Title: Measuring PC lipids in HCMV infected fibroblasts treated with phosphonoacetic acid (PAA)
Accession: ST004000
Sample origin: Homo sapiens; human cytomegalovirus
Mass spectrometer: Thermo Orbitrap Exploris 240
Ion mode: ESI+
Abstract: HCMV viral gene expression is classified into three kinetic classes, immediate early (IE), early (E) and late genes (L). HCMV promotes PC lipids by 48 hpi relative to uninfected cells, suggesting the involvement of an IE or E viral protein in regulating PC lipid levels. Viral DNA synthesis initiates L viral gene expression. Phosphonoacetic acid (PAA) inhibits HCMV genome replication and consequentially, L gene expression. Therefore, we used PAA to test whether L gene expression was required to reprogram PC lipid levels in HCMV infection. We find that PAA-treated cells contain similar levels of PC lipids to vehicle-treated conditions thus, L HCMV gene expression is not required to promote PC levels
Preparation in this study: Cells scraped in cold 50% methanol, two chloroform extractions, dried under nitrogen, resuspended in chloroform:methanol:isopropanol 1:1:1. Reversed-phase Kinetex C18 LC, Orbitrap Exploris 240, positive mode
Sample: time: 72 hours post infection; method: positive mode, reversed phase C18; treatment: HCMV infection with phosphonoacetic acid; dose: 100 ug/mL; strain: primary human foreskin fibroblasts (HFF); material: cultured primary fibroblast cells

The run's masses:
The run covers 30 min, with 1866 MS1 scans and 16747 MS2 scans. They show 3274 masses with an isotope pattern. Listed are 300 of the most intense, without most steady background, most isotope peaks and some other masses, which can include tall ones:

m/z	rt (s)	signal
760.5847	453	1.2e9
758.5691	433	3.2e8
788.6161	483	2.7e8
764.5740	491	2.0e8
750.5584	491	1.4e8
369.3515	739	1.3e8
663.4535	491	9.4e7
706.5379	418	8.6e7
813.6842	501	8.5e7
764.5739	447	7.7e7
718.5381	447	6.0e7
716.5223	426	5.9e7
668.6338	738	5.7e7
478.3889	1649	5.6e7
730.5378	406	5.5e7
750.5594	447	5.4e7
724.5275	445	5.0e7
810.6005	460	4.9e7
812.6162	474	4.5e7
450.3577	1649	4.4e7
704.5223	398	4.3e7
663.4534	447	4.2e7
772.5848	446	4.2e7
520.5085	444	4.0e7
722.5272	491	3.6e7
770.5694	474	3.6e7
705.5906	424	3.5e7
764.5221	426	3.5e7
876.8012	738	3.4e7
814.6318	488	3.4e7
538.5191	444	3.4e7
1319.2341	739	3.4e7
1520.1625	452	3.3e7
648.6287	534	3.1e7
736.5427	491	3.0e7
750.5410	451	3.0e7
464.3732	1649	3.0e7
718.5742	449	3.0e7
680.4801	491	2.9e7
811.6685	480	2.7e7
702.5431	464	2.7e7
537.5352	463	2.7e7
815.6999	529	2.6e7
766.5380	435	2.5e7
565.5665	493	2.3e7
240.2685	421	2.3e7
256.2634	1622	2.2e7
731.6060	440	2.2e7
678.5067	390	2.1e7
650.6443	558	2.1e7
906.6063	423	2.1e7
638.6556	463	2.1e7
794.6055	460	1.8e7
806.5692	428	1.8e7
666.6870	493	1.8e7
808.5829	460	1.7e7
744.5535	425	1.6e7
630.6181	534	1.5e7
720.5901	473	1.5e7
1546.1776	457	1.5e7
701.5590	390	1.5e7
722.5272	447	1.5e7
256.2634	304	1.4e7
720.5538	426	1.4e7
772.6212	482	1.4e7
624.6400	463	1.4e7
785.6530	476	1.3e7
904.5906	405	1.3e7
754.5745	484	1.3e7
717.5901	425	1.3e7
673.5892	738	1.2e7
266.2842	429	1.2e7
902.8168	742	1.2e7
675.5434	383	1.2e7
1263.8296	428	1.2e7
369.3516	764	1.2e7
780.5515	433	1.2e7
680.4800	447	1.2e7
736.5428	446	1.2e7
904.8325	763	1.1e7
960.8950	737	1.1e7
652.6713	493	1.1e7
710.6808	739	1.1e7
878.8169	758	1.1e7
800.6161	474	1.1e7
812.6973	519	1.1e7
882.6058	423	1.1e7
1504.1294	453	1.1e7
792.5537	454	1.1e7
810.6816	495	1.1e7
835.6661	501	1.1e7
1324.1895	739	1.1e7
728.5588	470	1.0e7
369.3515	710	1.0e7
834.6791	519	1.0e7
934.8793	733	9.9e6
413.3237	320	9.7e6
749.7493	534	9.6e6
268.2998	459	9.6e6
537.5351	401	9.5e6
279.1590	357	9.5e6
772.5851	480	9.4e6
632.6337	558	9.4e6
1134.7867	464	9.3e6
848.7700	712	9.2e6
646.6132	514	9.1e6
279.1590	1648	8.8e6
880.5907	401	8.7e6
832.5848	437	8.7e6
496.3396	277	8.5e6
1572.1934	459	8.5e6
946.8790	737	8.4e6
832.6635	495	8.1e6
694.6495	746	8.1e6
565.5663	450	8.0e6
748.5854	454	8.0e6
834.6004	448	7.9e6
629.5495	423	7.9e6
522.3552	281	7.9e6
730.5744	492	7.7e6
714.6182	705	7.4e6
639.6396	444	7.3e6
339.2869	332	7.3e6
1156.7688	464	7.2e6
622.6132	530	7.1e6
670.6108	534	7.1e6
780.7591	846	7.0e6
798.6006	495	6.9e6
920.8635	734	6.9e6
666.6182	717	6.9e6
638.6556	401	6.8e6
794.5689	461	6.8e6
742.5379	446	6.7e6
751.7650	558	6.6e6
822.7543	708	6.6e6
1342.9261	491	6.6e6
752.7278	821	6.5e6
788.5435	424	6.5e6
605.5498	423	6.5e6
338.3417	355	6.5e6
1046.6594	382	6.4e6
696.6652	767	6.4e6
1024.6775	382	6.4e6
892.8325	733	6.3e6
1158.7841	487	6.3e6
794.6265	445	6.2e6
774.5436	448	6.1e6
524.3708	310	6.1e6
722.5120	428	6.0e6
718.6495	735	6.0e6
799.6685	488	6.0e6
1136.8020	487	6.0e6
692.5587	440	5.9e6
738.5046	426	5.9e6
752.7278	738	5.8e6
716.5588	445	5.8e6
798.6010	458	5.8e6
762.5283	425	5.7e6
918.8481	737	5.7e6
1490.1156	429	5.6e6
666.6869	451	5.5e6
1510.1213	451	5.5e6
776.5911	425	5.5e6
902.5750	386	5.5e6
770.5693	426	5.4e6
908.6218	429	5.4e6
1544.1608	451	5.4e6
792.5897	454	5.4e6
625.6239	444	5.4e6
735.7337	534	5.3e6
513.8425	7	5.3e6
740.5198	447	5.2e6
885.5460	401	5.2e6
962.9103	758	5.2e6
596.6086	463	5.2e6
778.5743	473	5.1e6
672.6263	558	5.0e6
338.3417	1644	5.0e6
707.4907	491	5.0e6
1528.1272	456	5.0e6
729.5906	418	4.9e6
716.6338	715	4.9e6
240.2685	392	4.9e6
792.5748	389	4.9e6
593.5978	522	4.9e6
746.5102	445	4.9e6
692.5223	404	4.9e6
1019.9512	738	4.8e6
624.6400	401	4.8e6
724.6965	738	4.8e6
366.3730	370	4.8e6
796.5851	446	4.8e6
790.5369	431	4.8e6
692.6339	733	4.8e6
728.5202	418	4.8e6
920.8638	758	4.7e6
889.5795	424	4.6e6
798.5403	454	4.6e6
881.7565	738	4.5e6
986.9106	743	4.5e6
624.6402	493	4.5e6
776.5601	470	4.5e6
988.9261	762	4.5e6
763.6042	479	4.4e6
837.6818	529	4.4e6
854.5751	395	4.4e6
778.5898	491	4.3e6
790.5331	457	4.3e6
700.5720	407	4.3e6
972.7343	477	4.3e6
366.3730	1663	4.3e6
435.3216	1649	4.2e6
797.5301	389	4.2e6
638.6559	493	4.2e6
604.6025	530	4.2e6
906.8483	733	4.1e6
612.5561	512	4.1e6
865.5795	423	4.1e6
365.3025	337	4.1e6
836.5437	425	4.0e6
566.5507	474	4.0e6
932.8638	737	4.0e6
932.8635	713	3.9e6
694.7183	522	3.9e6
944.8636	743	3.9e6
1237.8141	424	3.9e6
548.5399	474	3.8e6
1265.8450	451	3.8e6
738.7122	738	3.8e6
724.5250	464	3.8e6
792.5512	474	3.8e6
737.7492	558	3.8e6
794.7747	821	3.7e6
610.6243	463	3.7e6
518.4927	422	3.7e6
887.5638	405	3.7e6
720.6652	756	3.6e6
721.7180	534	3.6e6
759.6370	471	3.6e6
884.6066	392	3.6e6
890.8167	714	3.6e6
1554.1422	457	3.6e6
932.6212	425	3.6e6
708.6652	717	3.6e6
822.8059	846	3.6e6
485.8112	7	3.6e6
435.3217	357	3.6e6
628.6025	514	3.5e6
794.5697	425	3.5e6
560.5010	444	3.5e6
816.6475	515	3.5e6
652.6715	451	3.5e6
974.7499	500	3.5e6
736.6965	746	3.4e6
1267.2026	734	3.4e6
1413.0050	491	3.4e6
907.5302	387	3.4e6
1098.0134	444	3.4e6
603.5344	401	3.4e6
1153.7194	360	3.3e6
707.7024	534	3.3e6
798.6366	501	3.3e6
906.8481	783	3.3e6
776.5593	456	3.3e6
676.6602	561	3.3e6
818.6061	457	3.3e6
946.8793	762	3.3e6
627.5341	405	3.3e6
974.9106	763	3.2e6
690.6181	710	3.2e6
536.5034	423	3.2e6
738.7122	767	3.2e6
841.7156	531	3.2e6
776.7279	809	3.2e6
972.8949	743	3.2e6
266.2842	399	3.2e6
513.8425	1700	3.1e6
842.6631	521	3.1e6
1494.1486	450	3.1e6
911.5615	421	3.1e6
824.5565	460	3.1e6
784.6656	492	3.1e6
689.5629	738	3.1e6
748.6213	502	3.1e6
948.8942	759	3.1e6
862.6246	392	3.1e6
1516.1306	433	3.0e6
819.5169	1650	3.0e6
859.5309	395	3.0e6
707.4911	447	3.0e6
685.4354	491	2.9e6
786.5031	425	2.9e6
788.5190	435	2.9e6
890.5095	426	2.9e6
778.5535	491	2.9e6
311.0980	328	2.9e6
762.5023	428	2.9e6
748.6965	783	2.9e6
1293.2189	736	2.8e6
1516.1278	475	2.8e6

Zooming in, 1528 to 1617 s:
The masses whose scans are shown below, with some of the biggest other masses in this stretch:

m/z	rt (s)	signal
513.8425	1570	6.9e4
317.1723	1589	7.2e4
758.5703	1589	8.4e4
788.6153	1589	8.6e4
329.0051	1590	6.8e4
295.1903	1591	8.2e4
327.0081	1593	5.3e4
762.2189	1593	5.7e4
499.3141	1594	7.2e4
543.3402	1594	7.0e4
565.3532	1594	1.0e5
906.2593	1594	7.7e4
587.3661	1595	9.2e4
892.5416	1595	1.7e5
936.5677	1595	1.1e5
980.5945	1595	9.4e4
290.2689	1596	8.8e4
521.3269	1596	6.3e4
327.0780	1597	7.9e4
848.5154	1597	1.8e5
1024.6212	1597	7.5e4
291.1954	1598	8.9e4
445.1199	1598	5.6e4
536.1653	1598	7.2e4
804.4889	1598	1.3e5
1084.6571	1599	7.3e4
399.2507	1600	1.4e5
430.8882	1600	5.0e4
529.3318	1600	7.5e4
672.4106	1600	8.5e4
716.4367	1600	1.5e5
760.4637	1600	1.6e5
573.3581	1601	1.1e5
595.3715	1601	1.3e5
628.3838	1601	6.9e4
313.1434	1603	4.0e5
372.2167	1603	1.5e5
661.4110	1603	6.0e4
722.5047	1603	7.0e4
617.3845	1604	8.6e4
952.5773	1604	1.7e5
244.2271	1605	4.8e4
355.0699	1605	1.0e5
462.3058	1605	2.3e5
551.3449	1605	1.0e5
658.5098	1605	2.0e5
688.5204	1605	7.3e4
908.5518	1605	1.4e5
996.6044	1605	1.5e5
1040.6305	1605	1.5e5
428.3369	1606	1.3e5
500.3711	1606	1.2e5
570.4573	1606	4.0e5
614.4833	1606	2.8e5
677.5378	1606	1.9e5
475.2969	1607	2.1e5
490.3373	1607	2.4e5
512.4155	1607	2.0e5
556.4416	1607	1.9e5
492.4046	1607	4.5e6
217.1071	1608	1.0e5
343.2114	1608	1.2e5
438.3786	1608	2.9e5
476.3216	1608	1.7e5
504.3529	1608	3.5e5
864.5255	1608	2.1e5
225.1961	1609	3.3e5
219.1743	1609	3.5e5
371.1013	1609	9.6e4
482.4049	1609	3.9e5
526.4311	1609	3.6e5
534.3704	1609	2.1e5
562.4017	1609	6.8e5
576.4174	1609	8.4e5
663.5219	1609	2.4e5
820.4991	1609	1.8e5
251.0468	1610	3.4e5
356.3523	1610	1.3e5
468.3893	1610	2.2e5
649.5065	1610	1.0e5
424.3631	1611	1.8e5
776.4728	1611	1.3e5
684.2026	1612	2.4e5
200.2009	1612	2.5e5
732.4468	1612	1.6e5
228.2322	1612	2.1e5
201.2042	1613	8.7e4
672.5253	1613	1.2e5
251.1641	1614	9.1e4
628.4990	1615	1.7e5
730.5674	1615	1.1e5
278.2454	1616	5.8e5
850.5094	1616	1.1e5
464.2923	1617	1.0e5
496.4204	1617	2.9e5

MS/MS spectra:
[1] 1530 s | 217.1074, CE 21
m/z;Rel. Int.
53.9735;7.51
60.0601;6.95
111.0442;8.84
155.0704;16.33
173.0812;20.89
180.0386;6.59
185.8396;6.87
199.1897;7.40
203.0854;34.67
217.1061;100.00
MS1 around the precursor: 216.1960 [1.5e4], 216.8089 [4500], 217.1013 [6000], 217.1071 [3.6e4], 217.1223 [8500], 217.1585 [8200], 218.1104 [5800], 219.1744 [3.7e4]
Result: Tentative composition C10H17O5+. This spectrum alone may not be enough to confirm it.

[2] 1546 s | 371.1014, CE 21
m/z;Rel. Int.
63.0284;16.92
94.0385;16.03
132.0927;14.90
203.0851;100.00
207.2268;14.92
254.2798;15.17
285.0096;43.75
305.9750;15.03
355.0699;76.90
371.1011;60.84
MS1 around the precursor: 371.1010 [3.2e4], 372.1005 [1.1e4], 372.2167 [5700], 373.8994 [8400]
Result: Reads as siloxane background ion. Estimated probability 0.95.

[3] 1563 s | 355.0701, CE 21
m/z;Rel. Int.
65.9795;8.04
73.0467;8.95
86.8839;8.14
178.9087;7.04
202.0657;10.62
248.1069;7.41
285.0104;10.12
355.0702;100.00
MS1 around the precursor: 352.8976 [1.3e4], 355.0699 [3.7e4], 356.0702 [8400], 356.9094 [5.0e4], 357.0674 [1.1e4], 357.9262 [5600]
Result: Reads as siloxane background ion. This scan alone may not settle the call. Estimated probability 0.93.

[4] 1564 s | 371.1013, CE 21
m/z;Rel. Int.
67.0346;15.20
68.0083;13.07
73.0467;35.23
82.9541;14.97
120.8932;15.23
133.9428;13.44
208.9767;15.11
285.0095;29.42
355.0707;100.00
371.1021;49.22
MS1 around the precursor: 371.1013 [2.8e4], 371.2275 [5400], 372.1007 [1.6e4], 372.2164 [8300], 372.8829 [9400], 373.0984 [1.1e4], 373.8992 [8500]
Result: Reads as siloxane background ion. This scan alone may not settle the call. Estimated probability 0.93.

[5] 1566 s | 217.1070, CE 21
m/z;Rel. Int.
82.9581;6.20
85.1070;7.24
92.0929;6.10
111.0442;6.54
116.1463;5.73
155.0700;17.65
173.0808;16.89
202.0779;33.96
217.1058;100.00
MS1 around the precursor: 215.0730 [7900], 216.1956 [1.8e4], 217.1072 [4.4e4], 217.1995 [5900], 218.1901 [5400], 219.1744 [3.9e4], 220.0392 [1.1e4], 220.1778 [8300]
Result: Tentative composition C10H17O5+. This spectrum alone may not be enough to confirm it.

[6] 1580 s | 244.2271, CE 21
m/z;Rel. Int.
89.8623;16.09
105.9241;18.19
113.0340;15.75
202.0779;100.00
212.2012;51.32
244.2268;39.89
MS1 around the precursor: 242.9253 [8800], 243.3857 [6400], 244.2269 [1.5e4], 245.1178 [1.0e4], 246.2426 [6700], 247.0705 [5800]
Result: Ion formula C14H30NO2+; adduct and structure open. This scan alone may not settle the call. Much of the strong signal is not assigned to this ion.

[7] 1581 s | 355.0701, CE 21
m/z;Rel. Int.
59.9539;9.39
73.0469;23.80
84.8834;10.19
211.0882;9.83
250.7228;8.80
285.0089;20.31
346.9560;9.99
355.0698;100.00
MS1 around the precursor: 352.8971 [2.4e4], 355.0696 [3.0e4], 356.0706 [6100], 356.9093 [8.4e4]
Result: Reads as siloxane background ion. This scan alone may not settle the call. Estimated probability 0.93.

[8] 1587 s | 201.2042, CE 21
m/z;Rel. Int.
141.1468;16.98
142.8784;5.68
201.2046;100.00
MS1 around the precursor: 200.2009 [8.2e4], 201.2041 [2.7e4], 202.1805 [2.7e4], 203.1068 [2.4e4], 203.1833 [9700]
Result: Ion formula C12H26NO+; adduct and structure open. What was isolated is the M+1 isotope of that ion.

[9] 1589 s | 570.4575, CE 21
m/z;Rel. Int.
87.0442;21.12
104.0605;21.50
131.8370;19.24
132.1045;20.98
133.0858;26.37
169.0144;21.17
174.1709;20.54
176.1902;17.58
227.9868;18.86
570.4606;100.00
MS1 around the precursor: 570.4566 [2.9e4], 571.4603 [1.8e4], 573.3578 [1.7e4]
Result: Ion formula C29H64NO9+; adduct and structure open. This scan alone may not settle the call.

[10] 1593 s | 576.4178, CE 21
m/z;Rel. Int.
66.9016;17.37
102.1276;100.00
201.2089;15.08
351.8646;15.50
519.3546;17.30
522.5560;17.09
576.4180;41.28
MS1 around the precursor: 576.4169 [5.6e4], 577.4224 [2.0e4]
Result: Formula candidates: C34H59NO4P+, score 0.19. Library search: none.

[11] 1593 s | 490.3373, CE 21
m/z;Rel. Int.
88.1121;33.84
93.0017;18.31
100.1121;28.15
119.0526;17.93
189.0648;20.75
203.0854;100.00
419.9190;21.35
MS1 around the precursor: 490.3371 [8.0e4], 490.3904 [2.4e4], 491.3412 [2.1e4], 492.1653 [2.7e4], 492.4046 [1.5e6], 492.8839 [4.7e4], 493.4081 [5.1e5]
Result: Formula: undetermined. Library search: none.

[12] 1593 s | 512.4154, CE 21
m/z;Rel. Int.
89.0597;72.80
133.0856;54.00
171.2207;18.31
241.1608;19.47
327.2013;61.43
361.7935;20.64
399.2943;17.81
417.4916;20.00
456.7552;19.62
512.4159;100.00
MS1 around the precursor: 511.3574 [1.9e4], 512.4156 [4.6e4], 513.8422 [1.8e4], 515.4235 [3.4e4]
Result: Likely formula C26H54O8 ([M+NH4]+, ion C26H58NO8+). Estimated probability 0.74.
Ranked candidates for C26H54O8 [M+NH4]+: Dodecylheptaglycol, CCCCCCCCCCCCOCCOCCOCCOCCOCCOCCOCCO, p=0.30; not listed, p=0.70
Assigned peaks: 89.0597 C4H9O2+; 133.0856 C6H13O3+; 327.2013 C14H31O8+; 512.4159 C26H58NO8+ (precursor)

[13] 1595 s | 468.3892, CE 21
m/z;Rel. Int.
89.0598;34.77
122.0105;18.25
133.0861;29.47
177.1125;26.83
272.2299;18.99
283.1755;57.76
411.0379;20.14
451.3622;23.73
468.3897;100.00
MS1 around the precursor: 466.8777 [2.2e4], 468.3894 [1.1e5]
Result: Tentatively Hexaethylene glycol monododecyl ether, CCCCCCCCCCCCOCCOCCOCCOCCOCCOCCO or a related isomer (C24H50O7, [M+NH4]+). Estimated probability 0.50. Likely class: Organooxygen compounds.
Ranked candidates for C24H50O7 [M+NH4]+: Hexaethylene glycol monododecyl ether, CCCCCCCCCCCCOCCOCCOCCOCCOCCOCCO, p=0.45; CCCCCCCCCCC(C)OCCOCCOCCOCCOCCOCCO (in silico), p=0.04; CCCCCCCC(CCCC)OCCOCCOCCOCCOCCOCCO, p=0.03; not listed, p=0.48
Assigned peaks: 283.1755 C12H27O7+; 451.3622 C24H51O7+ (loss of NH3); 468.3897 C24H54NO7+ (precursor)

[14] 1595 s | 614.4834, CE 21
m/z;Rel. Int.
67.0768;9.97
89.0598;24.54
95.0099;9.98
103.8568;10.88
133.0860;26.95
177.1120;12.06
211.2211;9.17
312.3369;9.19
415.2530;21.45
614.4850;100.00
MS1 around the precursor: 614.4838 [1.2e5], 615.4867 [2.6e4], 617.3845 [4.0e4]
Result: Tentative composition C31H68NO10+.

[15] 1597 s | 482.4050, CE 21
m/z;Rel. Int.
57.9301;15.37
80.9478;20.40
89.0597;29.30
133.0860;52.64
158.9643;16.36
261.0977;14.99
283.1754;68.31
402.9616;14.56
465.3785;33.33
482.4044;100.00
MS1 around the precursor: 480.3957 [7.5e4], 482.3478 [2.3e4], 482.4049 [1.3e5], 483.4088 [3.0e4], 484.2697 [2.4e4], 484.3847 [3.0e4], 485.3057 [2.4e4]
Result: Likely formula C25H52O7 ([M+NH4]+, ion C25H56NO7+). Estimated probability 0.87. Likely class: Organooxygen compounds. This scan alone may not settle the call.
Ranked candidates for C25H52O7 [M+NH4]+: CCCCCCCCCCCCCOCCOCCOCCOCCOCCOCCO, p=0.25; CCCCCCCCCCCC(C)OCCOCCOCCOCCOCCOCCO (in silico), p=0.05; not listed, p=0.70
Assigned peaks: 283.1754 C12H27O7+; 465.3785 C25H53O7+ (loss of NH3); 482.4044 C25H56NO7+ (precursor)

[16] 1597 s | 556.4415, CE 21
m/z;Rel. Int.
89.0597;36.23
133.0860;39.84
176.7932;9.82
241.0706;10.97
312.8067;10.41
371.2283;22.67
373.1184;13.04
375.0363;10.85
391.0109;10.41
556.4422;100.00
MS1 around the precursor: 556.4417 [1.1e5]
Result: Tentatively Octaethylene glycol monododecyl ether, CCCCCCCCCCCCOCCOCCOCCOCCOCCOCCOCCOCCO or a related isomer (C28H58O9, [M+NH4]+). Estimated probability 0.53.
Assigned peaks: 89.0597 C4H9O2+; 133.0860 C6H13O3+; 371.2283 C16H35O9+; 556.4422 C28H62NO9+ (precursor)

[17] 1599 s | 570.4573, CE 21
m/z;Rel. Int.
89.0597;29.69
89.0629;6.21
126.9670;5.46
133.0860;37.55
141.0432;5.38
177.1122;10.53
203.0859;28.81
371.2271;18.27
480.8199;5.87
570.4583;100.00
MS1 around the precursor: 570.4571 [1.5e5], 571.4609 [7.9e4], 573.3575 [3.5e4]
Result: Likely formula C29H60O9 ([M+NH4]+, ion C29H64NO9+). This scan alone may not settle the call. Estimated probability 0.82.
Ranked candidates for C29H60O9 [M+NH4]+: CCCCCCCCCCCC(C)OCCOCCOCCOCCOCCOCCOCCOCCO, p=0.34; CCCCCCCCCCCCCOCCOCCOCCOCCOCCOCCOCCOCCO, p=0.03; not listed, p=0.63
Assigned peaks: 89.0597 C4H9O2+; 133.0860 C6H13O3+; 177.1122 C8H17O4+; 371.2271 C16H35O9+; 570.4583 C29H64NO9+ (precursor)

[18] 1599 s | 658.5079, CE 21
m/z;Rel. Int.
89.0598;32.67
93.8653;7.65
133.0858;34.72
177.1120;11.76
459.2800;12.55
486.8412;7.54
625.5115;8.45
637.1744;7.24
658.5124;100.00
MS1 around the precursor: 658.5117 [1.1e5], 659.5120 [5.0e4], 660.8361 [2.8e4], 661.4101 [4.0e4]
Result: Likely formula C33H68O11 ([M+NH4]+, ion C33H72NO11+). Estimated probability 0.75. Likely class: Organooxygen compounds.
Ranked candidates for C33H68O11 [M+NH4]+: C13-Alcohol-10-ethoxylate, CCCCCCCCCCCCCOCCOCCOCCOCCOCCOCCOCCOCCOCCOCCO, p=0.20; CCCCCCCCCCCC(C)OCCOCCOCCOCCOCCOCCOCCOCCOCCOCCO, p=0.20; CC(C)CCCCCCCCCCOCCOCCOCCOCCOCCOCCOCCOCCOCCOCCO, p=0.05; not listed, p=0.55
Assigned peaks: 89.0598 C4H9O2+; 133.0858 C6H13O3+; 177.1120 C8H17O4+; 459.2800 C20H43O11+; 658.5124 C33H72NO11+ (precursor)

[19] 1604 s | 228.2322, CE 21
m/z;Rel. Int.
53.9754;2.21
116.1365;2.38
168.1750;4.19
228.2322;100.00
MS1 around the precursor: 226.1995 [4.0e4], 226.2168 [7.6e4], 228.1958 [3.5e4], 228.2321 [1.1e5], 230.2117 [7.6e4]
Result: Likely formula C14H29NO ([M+H]+, ion C14H30NO+).

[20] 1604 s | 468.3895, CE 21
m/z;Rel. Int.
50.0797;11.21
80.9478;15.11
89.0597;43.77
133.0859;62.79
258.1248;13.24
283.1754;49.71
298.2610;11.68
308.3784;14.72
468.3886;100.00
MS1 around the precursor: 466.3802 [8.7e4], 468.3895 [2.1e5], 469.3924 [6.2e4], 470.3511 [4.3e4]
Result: Likely formula C24H50O7 ([M+NH4]+, ion C24H54NO7+). Estimated probability 0.74. Likely class: Organooxygen compounds.
Ranked candidates for C24H50O7 [M+NH4]+: Hexaethylene glycol monododecyl ether, CCCCCCCCCCCCOCCOCCOCCOCCOCCOCCO, p=0.14; CCCCCCCCCCC(C)OCCOCCOCCOCCOCCOCCO (in silico), p=0.10; CC(C)CC(C)CC(CC(C)C)OCCOCCOCCOCCOCCOCCO, p=0.05; not listed, p=0.71
Assigned peaks: 283.1754 C12H27O7+; 468.3886 C24H54NO7+ (precursor)

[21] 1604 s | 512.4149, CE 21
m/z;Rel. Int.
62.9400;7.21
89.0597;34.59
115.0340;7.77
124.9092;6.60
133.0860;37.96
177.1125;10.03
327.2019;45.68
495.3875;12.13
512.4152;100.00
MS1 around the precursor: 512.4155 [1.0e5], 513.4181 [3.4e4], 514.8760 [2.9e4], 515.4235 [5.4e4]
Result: Likely formula C26H54O8 ([M+NH4]+, ion C26H58NO8+). Estimated probability 0.94.
Ranked candidates for C26H54O8 [M+NH4]+: Dodecylheptaglycol, CCCCCCCCCCCCOCCOCCOCCOCCOCCOCCOCCO, p=0.18; CCCCCCCCCCC(C)OCCOCCOCCOCCOCCOCCOCCO (in silico), p=0.07; CCCCCCCC(CCCC)OCCOCCOCCOCCOCCOCCOCCO, p=0.06; not listed, p=0.69
Assigned peaks: 89.0597 C4H9O2+; 133.0860 C6H13O3+; 177.1125 C8H17O4+; 327.2019 C14H31O8+; 512.4152 C26H58NO8+ (precursor)

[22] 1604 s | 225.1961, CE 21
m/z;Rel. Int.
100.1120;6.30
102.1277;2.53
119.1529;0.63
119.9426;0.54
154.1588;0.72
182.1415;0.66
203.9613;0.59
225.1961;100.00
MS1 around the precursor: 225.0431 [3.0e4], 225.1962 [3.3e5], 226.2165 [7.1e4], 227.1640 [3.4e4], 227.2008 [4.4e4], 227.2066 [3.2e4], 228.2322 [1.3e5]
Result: Likely formula C13H24N2O ([M+H]+, ion C13H25N2O+). Estimated probability 0.74.
Ranked candidates for C13H24N2O [M+H]+: Dicyclohexylurea, O=C(NC1CCCCC1)NC1CCCCC1, p=0.38; not listed, p=0.62
Assigned peaks: 100.1120 C6H14N+; 102.1277 C6H16N+; 154.1588 C10H20N+ (loss of C3H5NO); 225.1961 C13H25N2O+ (precursor)

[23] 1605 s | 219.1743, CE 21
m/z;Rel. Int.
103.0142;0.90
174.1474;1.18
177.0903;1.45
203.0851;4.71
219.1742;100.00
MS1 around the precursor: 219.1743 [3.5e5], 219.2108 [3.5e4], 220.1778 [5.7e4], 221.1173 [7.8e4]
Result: Tentative composition C15H23O+. This scan alone may not settle the call.

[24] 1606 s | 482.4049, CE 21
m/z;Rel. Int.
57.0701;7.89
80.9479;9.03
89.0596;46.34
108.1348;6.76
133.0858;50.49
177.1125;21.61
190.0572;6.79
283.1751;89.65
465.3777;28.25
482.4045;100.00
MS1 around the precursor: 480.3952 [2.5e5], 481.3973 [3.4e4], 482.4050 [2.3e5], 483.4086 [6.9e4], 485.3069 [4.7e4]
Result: Likely formula C25H52O7 ([M+NH4]+, ion C25H56NO7+). Estimated probability 0.89.
Ranked candidates for C25H52O7 [M+NH4]+: CCCCCCCCCCCCCOCCOCCOCCOCCOCCOCCO, p=0.28; CCCCCCCCCCCC(C)OCCOCCOCCOCCOCCOCCO (in silico), p=0.06; not listed, p=0.66
Assigned peaks: 57.0701 C4H9+; 283.1751 C12H27O7+; 465.3777 C25H53O7+ (loss of NH3); 482.4045 C25H56NO7+ (precursor)

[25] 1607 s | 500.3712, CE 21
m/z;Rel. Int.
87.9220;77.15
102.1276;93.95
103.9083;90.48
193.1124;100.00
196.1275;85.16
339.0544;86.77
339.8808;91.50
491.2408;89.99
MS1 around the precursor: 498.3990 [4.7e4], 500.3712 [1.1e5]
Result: Tentative composition C29H51NNaO4+. This ion alone may not settle the call. Much of the strong signal is not assigned to this ion.

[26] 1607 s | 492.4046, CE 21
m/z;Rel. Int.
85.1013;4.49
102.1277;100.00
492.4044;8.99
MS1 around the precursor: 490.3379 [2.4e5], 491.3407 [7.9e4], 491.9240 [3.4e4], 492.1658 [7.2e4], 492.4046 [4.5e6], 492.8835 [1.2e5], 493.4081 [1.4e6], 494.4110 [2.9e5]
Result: Tentatively CCCCCCNC(=O)CCC(C)C1CCC2C3C(O)CC4CC(O)CCC4(C)C3CC(O)C12C (C30H53NO4, [M+H]+). Estimated probability 0.51.
Ranked candidates for C30H53NO4 [M+H]+: CCCCCCNC(=O)CCC(C)C1CCC2C3C(O)CC4CC(O)CCC4(C)C3CC(O)C12C, p=0.51; CCCCCCNC(=O)CCC(C)C1CCC2C3C(O)C(O)C4CC(O)CCC4(C)C3CCC12C (in silico), p=0.04; not listed, p=0.45
Assigned peaks: 85.1013 C6H13+; 102.1277 C6H16N+; 492.4044 C30H54NO4+ (precursor)

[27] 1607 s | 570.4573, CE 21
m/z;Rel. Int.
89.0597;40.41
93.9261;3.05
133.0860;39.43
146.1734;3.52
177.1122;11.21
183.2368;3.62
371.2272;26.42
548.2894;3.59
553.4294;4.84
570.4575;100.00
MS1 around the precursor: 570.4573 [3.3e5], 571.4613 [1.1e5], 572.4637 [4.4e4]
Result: Likely formula C29H60O9 ([M+NH4]+, ion C29H64NO9+). Estimated probability 0.93. Likely class: Organooxygen compounds.
Ranked candidates for C29H60O9 [M+NH4]+: CCCCCCCCCCCC(C)OCCOCCOCCOCCOCCOCCOCCOCCO, p=0.26; CCCCCCCCCCCCCOCCOCCOCCOCCOCCOCCOCCOCCO, p=0.14; CCCCCCCCCCC(CC)OCCOCCOCCOCCOCCOCCOCCOCCO (in silico), p=0.04; CCCCCCC(CCCCCC)OCCOCCOCCOCCOCCOCCOCCOCCO (in silico), p=0.03; not listed, p=0.53
Assigned peaks: 89.0597 C4H9O2+; 133.0860 C6H13O3+; 177.1122 C8H17O4+; 371.2272 C16H35O9+; 553.4294 C29H61O9+ (loss of NH3); 570.4575 C29H64NO9+ (precursor)

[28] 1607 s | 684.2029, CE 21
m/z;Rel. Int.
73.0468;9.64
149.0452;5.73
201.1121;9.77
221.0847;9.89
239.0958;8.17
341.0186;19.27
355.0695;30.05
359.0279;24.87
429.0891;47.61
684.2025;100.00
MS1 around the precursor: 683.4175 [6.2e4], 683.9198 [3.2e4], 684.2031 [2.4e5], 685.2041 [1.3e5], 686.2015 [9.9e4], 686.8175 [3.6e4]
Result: Reads as siloxane background ion. This scan alone may not settle the call. Estimated probability 0.93.

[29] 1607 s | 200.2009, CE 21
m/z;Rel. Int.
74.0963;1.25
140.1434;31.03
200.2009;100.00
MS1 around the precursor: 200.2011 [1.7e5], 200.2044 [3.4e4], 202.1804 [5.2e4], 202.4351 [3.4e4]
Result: Likely formula C12H25NO ([M+H]+, ion C12H26NO+). Estimated probability 0.81.
Assigned peaks: 74.0963 C4H12N+; 140.1434 C9H18N+ (loss of C3H8O); 200.2009 C12H26NO+ (precursor)

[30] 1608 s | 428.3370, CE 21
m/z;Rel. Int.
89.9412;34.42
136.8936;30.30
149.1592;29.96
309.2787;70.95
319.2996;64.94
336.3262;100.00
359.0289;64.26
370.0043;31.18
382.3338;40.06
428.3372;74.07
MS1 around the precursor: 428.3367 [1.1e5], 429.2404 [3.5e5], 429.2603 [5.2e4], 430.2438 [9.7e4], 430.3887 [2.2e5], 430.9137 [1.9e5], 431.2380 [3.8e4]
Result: Tentative composition C24H46NO5+.

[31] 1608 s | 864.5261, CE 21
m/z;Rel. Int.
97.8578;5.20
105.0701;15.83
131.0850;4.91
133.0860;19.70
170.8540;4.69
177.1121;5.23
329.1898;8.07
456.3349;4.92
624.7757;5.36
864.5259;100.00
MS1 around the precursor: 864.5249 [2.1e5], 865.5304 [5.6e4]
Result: Formula: undetermined. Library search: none.

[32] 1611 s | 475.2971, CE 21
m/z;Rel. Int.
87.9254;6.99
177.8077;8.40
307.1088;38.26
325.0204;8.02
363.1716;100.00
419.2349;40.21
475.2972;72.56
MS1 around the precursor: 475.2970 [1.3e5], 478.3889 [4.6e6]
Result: Likely formula C28H43O4P ([M+H]+, ion C28H44O4P+). Estimated probability 0.96. Likely class: Organic phosphoric acids and derivatives.
Ranked candidates for C28H43O4P [M+H]+: bis(2,4-ditert-butylphenyl) hydrogen phosphate, CC(C)(C)c1ccc(OP(=O)(O)Oc2ccc(C(C)(C)C)cc2C(C)(C)C)c(C(C)(C)C)c1, p=0.55; not listed, p=0.45
Assigned peaks: 307.1088 C16H20O4P+; 363.1716 C20H28O4P+; 419.2349 C24H36O4P+ (loss of C4H8); 475.2972 C28H44O4P+ (precursor)

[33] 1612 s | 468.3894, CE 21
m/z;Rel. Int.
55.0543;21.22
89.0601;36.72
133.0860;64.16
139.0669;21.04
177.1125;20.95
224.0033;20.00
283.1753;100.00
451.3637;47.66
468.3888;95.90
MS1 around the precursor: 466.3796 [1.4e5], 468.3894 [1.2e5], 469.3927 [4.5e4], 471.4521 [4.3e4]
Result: Tentatively Hexaethylene glycol monododecyl ether, CCCCCCCCCCCCOCCOCCOCCOCCOCCOCCO or a related isomer (C24H50O7, [M+NH4]+). Estimated probability 0.51. Likely class: Organooxygen compounds.
Ranked candidates for C24H50O7 [M+NH4]+: Hexaethylene glycol monododecyl ether, CCCCCCCCCCCCOCCOCCOCCOCCOCCOCCO, p=0.45; CCCCCCCCCCC(C)OCCOCCOCCOCCOCCOCCO (in silico), p=0.04; CCCCCCCC(CCCC)OCCOCCOCCOCCOCCOCCO, p=0.03; not listed, p=0.48
Assigned peaks: 55.0543 C4H7+; 283.1753 C12H27O7+; 451.3637 C24H51O7+ (loss of NH3); 468.3888 C24H54NO7+ (precursor)

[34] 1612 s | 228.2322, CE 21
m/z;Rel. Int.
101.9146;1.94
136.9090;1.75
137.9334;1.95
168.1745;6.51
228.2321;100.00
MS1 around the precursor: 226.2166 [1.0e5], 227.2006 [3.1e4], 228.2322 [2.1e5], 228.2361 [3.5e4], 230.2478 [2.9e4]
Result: Likely formula C14H29NO ([M+H]+, ion C14H30NO+). Estimated probability 0.75.
Assigned peaks: 168.1745 C11H22N+ (loss of C3H8O); 228.2321 C14H30NO+ (precursor)

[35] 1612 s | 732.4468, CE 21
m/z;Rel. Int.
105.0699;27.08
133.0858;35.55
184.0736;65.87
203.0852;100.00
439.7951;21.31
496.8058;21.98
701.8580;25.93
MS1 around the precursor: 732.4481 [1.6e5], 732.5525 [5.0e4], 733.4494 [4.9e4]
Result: Formula: undetermined. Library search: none.

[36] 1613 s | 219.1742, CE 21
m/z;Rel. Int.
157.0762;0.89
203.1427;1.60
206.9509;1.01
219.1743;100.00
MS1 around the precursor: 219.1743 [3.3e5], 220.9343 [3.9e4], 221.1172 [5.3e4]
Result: Tentative composition C15H23O+.

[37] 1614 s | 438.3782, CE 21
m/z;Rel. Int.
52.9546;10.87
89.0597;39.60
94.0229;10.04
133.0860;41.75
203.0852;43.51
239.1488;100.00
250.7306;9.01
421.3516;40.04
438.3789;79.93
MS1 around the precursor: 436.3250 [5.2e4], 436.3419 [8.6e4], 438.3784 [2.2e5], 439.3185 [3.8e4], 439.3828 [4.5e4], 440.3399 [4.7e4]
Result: Likely formula C23H48O6 ([M+NH4]+, ion C23H52NO6+). Estimated probability 0.97. Likely class: Organooxygen compounds.
Ranked candidates for C23H48O6 [M+NH4]+: 2-[2-[2-[2-(2-tridecoxyethoxy)ethoxy]ethoxy]ethoxy]ethanol, CCCCCCCCCCCCCOCCOCCOCCOCCOCCO, p=0.21; not listed, p=0.79
Assigned peaks: 239.1488 C10H23O6+; 421.3516 C23H49O6+ (loss of NH3); 438.3789 C23H52NO6+ (precursor)

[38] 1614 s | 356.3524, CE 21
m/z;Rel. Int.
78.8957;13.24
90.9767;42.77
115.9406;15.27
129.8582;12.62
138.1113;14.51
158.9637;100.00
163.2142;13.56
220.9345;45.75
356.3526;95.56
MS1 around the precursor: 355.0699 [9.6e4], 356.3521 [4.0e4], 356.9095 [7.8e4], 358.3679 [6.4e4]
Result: Ion formula C22H46NO2+; adduct and structure open. This ion alone may not settle the call. Much of the strong signal is not assigned to this ion. The spectrum may be mixed.

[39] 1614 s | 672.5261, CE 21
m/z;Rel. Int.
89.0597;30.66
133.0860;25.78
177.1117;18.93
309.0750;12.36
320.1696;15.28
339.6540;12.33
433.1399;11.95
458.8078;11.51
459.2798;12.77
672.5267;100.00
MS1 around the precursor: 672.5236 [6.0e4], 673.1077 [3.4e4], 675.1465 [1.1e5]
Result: Ion formula C34H74NO11+; adduct and structure open. Estimated probability 0.96. Likely class: Organooxygen compounds. This scan alone may not settle the call.
Assigned peaks: 89.0597 C4H9O2+; 133.0860 C6H13O3+; 177.1117 C8H17O4+; 320.1696 C14H26NO7+; 459.2798 C20H43O11+; 672.5267 C34H74NO11+ (precursor)

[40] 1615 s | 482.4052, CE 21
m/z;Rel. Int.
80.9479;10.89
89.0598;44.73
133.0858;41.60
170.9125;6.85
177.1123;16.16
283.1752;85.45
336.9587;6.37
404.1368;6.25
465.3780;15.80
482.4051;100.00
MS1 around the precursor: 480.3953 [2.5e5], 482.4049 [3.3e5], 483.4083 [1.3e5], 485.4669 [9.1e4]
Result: Likely formula C25H52O7 ([M+NH4]+, ion C25H56NO7+). Estimated probability 0.89. Likely class: Organooxygen compounds.
Ranked candidates for C25H52O7 [M+NH4]+: CCCCCCCCCCCCCOCCOCCOCCOCCOCCOCCO, p=0.28; CCCCCCCCCCCC(C)OCCOCCOCCOCCOCCOCCO (in silico), p=0.06; not listed, p=0.66
Assigned peaks: 283.1752 C12H27O7+; 465.3780 C25H53O7+ (loss of NH3); 482.4051 C25H56NO7+ (precursor)

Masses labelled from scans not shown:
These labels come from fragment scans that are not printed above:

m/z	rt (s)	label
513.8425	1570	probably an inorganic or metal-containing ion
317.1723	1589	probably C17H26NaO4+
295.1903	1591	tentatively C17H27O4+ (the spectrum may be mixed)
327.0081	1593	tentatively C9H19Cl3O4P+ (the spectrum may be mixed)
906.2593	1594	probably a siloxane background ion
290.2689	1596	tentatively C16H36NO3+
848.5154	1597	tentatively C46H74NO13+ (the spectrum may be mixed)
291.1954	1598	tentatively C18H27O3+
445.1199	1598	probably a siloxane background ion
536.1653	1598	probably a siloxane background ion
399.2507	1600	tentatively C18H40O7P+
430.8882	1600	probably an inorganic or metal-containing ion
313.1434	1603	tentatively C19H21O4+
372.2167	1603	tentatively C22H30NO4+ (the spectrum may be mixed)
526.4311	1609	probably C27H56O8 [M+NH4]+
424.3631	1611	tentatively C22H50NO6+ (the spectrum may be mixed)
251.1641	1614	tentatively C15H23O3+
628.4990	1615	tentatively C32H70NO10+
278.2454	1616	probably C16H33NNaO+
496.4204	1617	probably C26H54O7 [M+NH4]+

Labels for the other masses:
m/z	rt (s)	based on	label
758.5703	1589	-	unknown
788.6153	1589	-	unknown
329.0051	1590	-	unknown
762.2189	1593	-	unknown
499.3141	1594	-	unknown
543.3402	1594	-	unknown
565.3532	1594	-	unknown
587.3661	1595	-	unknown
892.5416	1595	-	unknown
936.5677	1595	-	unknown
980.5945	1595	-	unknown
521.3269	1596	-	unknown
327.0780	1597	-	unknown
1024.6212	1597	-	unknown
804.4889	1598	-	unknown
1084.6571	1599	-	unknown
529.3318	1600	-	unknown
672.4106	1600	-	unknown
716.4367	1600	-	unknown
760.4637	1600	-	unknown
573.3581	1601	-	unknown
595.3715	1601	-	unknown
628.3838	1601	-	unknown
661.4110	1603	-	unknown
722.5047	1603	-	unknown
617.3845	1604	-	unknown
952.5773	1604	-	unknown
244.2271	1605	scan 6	probably C14H30NO2+ (the spectrum may be mixed)
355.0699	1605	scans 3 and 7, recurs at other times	probably a siloxane background ion (perhaps background, or a peak's tail)
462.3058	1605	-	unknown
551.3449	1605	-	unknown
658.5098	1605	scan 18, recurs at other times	probably C33H68O11 [M+NH4]+ (perhaps background, or a peak's tail)
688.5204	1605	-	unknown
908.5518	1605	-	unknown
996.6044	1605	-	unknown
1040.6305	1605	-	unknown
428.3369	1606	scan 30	tentatively C24H46NO5+
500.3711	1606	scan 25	tentatively C29H51NNaO4+ (the spectrum may be mixed)
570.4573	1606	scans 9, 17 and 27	probably C29H60O9 [M+NH4]+
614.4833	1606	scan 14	tentatively C31H68NO10+
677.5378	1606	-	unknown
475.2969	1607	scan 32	probably C28H43O4P [M+H]+
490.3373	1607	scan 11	unknown
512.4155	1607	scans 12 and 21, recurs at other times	probably C26H54O8 [M+NH4]+ (perhaps background, or a peak's tail)
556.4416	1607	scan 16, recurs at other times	tentatively Octaethylene glycol monododecyl ether or an isomer, C28H58O9 [M+NH4]+, usually a lab contaminant (perhaps background, or a peak's tail)
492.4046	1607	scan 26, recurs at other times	tentatively CCCCCCNC(=O)CCC(C)C1CCC2C3C(O)CC4CC(O)CCC4(C)C3CC(O)C12C, C30H53NO4 [M+H]+ (perhaps background, or a peak's tail)
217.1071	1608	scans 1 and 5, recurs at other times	tentatively C10H17O5+ (perhaps background, or a peak's tail)
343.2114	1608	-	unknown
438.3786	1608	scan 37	probably C23H48O6 [M+NH4]+
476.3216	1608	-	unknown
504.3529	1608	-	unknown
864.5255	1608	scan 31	unknown
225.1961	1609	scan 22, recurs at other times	probably C13H24N2O [M+H]+ (perhaps background, or a peak's tail)
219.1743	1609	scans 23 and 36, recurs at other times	tentatively C15H23O+ (perhaps background, or a peak's tail)
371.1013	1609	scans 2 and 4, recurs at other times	probably a siloxane background ion (perhaps background, or a peak's tail)
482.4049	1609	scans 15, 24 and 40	probably C25H52O7 [M+NH4]+
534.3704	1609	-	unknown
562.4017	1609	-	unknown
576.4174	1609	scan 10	unknown
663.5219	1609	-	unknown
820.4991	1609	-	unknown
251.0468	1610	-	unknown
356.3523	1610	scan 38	probably C22H46NO2+ (the spectrum may be mixed)
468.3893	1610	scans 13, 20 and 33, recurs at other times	tentatively Hexaethylene glycol monododecyl ether or an isomer, C24H50O7 [M+NH4]+, usually a lab contaminant (perhaps background, or a peak's tail)
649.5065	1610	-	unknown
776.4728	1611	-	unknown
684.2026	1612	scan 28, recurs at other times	probably a siloxane background ion (perhaps background, or a peak's tail)
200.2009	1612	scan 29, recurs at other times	probably C12H25NO [M+H]+ (perhaps background, or a peak's tail)
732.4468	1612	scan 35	unknown
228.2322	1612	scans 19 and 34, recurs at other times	probably C14H29NO [M+H]+ (perhaps background, or a peak's tail)
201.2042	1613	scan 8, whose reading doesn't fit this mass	unknown
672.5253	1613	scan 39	probably C34H74NO11+
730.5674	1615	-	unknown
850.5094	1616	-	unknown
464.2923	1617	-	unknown